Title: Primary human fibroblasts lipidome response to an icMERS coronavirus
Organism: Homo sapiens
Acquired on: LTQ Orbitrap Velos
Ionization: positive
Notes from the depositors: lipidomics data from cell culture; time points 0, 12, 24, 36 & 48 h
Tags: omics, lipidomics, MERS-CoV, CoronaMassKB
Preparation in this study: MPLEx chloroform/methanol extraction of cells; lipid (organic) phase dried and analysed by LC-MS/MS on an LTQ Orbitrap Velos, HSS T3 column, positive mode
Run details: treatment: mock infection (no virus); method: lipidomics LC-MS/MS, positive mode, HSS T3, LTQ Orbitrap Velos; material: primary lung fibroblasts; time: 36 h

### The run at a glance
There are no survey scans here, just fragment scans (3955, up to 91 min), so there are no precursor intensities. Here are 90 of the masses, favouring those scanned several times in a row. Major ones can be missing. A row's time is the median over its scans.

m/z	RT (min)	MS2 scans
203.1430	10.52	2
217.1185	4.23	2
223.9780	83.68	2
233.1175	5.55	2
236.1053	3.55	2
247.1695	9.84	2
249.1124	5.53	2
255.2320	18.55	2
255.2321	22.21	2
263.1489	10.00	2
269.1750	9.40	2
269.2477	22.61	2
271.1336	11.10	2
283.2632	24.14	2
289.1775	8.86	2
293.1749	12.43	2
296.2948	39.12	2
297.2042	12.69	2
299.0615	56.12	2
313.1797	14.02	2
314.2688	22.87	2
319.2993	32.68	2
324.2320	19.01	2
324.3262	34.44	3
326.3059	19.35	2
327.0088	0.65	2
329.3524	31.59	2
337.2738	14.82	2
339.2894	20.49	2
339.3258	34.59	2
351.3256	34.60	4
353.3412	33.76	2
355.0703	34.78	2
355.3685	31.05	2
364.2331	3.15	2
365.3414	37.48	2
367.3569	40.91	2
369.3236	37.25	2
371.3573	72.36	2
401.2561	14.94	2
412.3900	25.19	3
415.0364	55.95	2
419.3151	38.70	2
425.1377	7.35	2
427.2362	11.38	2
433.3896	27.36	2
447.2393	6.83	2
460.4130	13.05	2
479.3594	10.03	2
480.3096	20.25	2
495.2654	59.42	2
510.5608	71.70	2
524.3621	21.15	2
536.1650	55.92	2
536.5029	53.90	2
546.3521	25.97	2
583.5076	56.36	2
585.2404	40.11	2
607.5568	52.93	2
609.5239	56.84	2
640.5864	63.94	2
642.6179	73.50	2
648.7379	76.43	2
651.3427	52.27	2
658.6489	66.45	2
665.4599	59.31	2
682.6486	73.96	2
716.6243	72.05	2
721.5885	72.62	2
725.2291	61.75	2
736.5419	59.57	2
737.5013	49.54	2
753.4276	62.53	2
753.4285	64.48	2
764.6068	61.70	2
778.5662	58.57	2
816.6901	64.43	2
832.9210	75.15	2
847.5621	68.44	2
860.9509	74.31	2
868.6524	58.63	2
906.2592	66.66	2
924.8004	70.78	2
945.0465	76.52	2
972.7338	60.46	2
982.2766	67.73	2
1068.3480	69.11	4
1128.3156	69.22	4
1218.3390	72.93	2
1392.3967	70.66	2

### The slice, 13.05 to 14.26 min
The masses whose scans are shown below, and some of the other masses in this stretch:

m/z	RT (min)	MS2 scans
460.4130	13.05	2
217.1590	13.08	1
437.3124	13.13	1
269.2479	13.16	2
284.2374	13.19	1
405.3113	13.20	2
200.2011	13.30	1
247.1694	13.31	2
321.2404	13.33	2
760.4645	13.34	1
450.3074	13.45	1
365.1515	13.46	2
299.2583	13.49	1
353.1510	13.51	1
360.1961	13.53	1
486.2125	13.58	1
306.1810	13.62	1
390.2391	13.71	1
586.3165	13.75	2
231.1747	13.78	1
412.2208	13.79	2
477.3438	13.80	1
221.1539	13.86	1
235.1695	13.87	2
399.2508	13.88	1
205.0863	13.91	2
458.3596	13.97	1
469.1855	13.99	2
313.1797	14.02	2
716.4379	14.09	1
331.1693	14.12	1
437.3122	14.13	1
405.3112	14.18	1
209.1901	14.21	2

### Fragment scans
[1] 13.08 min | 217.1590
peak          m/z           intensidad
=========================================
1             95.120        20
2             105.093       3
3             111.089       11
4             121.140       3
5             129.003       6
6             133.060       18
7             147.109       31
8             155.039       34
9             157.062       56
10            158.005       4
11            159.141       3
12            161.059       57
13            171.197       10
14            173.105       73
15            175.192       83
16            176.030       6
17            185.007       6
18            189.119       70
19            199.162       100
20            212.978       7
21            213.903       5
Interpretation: Composition C15H21O+; not identified further. This scan alone may not settle the call. Some main peaks are unassigned, so the spectrum may be mixed.

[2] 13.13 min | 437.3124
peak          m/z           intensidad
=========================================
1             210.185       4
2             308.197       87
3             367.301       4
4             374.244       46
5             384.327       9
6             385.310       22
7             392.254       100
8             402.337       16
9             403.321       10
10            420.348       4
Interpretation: Ion formula probably C23H41N4O4+.
Peaks:
  308.197 = C16H26N3O3+ loss of C7H15NO
  374.244 = C21H32N3O3+
  392.254 = C21H34N3O4+ loss of C2H7N

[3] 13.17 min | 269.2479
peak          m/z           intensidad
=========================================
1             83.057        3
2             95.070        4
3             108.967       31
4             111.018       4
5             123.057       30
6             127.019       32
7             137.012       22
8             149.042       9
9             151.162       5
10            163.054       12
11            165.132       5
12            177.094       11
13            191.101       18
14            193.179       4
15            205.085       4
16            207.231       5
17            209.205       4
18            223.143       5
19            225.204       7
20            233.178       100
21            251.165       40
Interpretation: Composition C17H33O2+; not identified further. This scan alone may not settle the call. Some main peaks are unassigned, so the spectrum may be mixed.

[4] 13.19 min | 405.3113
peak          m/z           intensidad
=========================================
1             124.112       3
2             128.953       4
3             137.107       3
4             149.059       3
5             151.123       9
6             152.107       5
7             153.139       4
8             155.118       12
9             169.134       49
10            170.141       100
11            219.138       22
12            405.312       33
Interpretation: Ranked ion formulas (unconfirmed): C24H41N2O3+ 0.75. If right, neutral C24H40N2O3, [M+H]+. If C24H41N2O3+: peaks explained: 219.138 C14H19O2+, 169.134 C9H17N2O+, 155.118 C8H15N2O+, 152.107 C9H14NO+, 151.123 C9H15N2+.

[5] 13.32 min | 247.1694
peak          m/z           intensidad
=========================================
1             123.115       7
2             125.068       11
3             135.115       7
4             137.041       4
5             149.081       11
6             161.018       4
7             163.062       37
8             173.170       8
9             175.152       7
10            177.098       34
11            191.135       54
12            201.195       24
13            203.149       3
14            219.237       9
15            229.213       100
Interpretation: Composition C16H23O2+; not identified further. This scan alone may not settle the call. Some main peaks are unassigned, so the spectrum may be mixed.

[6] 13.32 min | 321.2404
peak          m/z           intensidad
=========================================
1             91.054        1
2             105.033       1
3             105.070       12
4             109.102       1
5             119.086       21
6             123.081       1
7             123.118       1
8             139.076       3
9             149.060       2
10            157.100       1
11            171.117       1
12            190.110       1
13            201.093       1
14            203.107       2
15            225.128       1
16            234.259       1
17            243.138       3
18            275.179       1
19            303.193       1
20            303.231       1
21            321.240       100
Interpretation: Ion formula probably C18H34NaO3+.
Peaks:
  91.054 = C7H7+
  105.070 = C8H9+
  119.086 = C9H11+
  139.076 = C8H11O2+
  321.240 = precursor

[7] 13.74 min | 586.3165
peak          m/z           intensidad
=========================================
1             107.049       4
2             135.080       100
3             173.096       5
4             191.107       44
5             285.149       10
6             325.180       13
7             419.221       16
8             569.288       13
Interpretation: Tentatively CC(C)(c1ccc(O)cc1)c1ccc(OCC(O)COc2ccc(C(C)(C)c3ccc(OCC4CO4)cc3)cc2)cc1 (C36H40O6, [M+NH4]+). Likely class: Benzene and substituted derivatives.
Possible structures for C36H40O6 [M+NH4]+ (probability):
  CC(C)(c1ccc(O)cc1)c1ccc(OCC(O)COc2ccc(C(C)(C)c3ccc(OCC4CO4)cc3)cc2)cc1, p=57%
  CC1(C)c2ccc(cc2)OCC(O)COc2ccc(cc2)C(C)(C)c2ccc(cc2)OCC(O)COc2ccc1cc2, p=12%
  something else, p=31%
Peaks:
  135.080 = C9H11O+
  173.096 = C12H13O+
  191.107 = C12H15O2+
  285.149 = C18H21O3+
  325.180 = C21H25O3+
  419.221 = C27H31O4+ loss of C9H13NO2
  569.288 = C36H41O6+ loss of NH3

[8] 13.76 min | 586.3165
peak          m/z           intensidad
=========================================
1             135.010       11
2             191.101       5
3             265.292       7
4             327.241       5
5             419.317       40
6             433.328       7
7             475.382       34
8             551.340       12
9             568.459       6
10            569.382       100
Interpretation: Composition C36H44NO6+; not identified further. This scan alone may not settle the call. Some main peaks are unassigned, so the spectrum may be mixed.

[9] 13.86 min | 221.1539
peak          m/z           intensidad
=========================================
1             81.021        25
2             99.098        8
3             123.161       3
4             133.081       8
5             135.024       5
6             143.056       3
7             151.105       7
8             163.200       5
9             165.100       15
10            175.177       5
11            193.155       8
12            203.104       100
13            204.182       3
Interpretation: Ion formula probably C14H21O2+. This scan alone may not settle the call. Some main peaks are unassigned, so the spectrum may be mixed.

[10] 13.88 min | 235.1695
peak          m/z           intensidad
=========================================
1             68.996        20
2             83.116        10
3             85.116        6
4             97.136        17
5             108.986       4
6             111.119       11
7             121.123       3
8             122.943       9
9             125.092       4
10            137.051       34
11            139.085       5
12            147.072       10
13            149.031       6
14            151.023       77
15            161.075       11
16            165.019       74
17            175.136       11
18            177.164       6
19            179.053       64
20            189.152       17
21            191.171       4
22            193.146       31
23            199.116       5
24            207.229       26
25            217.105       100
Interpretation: Composition C15H23O2+; not identified further. This scan alone may not settle the call. Some main peaks are unassigned, so the spectrum may be mixed.

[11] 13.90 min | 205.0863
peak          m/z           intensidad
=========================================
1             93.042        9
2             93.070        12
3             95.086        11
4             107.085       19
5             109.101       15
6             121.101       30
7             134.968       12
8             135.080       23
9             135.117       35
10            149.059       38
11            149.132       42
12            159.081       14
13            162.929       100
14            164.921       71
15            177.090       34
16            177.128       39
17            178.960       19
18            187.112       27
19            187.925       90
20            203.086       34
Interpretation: Likely inorganic or metal-containing ion. This scan alone may not settle the call.

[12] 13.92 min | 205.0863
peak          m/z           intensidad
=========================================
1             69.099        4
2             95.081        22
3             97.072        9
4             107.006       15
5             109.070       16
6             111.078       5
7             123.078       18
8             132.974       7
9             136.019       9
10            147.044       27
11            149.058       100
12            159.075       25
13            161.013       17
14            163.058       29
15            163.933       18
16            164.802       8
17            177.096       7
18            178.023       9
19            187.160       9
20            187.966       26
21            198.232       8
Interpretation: Likely inorganic or metal-containing ion. This scan alone may not settle the call.

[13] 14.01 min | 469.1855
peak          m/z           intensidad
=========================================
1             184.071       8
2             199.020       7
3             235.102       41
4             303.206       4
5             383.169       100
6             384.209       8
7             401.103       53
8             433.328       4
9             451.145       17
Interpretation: Ion formula probably C26H29O8+. This scan alone may not settle the call.

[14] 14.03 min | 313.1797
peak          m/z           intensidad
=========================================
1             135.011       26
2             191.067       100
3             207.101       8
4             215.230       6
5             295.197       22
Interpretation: Composition C20H25O3+; not identified further. This scan alone may not settle the call. Some main peaks are unassigned, so the spectrum may be mixed.

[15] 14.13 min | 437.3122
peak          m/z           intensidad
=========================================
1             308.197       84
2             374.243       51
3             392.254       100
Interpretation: Ion formula probably C23H41N4O4+.
Peaks:
  308.197 = C16H26N3O3+ loss of C7H15NO
  374.243 = C21H32N3O3+
  392.254 = C21H34N3O4+ loss of C2H7N

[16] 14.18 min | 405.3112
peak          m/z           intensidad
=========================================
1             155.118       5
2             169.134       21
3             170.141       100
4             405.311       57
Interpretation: Ranked ion formulas (unconfirmed): C24H41N2O3+ 0.87. If right, neutral C24H40N2O3, [M+H]+. If C24H41N2O3+: assigned ions: 169.134 C9H17N2O+, 155.118 C8H15N2O+.

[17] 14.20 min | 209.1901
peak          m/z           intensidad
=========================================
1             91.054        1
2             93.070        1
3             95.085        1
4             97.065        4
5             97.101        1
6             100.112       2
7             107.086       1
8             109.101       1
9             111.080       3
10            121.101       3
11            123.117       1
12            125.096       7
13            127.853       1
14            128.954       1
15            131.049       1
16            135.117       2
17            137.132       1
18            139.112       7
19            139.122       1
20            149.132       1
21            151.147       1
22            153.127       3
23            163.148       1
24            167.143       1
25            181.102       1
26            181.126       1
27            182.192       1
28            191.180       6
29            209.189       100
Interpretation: C14H25O+; most likely C14H24O as [M+H]+. No structure assigned.
Peaks:
  91.054 = C7H7+
  93.070 = C7H9+ loss of C7H16O
  95.085 = C7H11+ loss of C7H14O
  97.065 = C6H9O+ loss of C8H16
  97.101 = C7H13+ loss of C7H12O
  107.086 = C8H11+ loss of C6H14O
  109.101 = C8H13+ loss of C6H12O
  111.080 = C7H11O+ loss of C7H14
  121.101 = C9H13+ loss of C5H12O
  123.117 = C9H15+ loss of C5H10O
  125.096 = C8H13O+ loss of C6H12
  135.117 = C10H15+ loss of C4H10O
  137.132 = C10H17+ loss of C4H8O
  139.112 = C9H15O+ loss of C5H10
  149.132 = C11H17+ loss of C3H8O
  151.147 = C11H19+ loss of C3H6O
  153.127 = C10H17O+ loss of C4H8
  163.148 = C12H19+ loss of C2H6O
  167.143 = C11H19O+ loss of C3H6
  191.180 = C14H23+ loss of H2O
  209.189 = precursor

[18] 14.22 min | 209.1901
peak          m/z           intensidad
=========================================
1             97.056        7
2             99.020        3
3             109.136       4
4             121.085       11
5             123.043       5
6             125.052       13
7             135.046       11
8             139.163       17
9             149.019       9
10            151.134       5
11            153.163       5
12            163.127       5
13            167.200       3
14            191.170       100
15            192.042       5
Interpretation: Composition C14H25O+; not identified further. This scan alone may not settle the call. Some main peaks are unassigned, so the spectrum may be mixed.

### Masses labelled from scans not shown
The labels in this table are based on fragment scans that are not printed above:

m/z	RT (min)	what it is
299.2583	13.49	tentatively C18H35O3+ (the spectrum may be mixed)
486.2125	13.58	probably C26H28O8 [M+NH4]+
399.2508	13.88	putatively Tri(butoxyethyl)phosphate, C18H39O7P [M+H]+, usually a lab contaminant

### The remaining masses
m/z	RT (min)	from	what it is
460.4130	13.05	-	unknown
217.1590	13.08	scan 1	probably C15H21O+ (the spectrum may be mixed)
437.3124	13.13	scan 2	tentatively C23H41N4O4+
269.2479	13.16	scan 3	probably C17H33O2+ (the spectrum may be mixed)
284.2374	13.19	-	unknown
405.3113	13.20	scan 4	unknown
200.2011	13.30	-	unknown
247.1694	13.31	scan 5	probably C16H23O2+ (the spectrum may be mixed)
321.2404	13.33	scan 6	tentatively C18H34NaO3+
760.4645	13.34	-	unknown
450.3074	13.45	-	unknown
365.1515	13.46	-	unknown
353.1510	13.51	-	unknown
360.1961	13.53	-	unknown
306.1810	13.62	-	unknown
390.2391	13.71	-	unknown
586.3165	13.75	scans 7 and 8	tentatively CC(C)(c1ccc(O)cc1)c1ccc(OCC(O)COc2ccc(C(C)(C)c3ccc(OCC4CO4)cc3)cc2)cc1, C36H40O6 [M+NH4]+, usually a lab contaminant
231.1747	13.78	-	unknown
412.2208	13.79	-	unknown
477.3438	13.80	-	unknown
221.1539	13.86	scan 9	tentatively C14H21O2+ (the spectrum may be mixed)
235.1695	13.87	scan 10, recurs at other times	probably C15H23O2+ (the spectrum may be mixed) (perhaps background, or a peak's tail)
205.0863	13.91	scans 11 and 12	probably an inorganic or metal-containing ion
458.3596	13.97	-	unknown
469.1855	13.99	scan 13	tentatively C26H29O8+
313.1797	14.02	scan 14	probably C20H25O3+ (the spectrum may be mixed)
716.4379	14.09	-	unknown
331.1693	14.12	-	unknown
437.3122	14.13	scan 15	tentatively C23H41N4O4+
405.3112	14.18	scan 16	unknown
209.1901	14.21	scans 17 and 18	probably C14H24O [M+H]+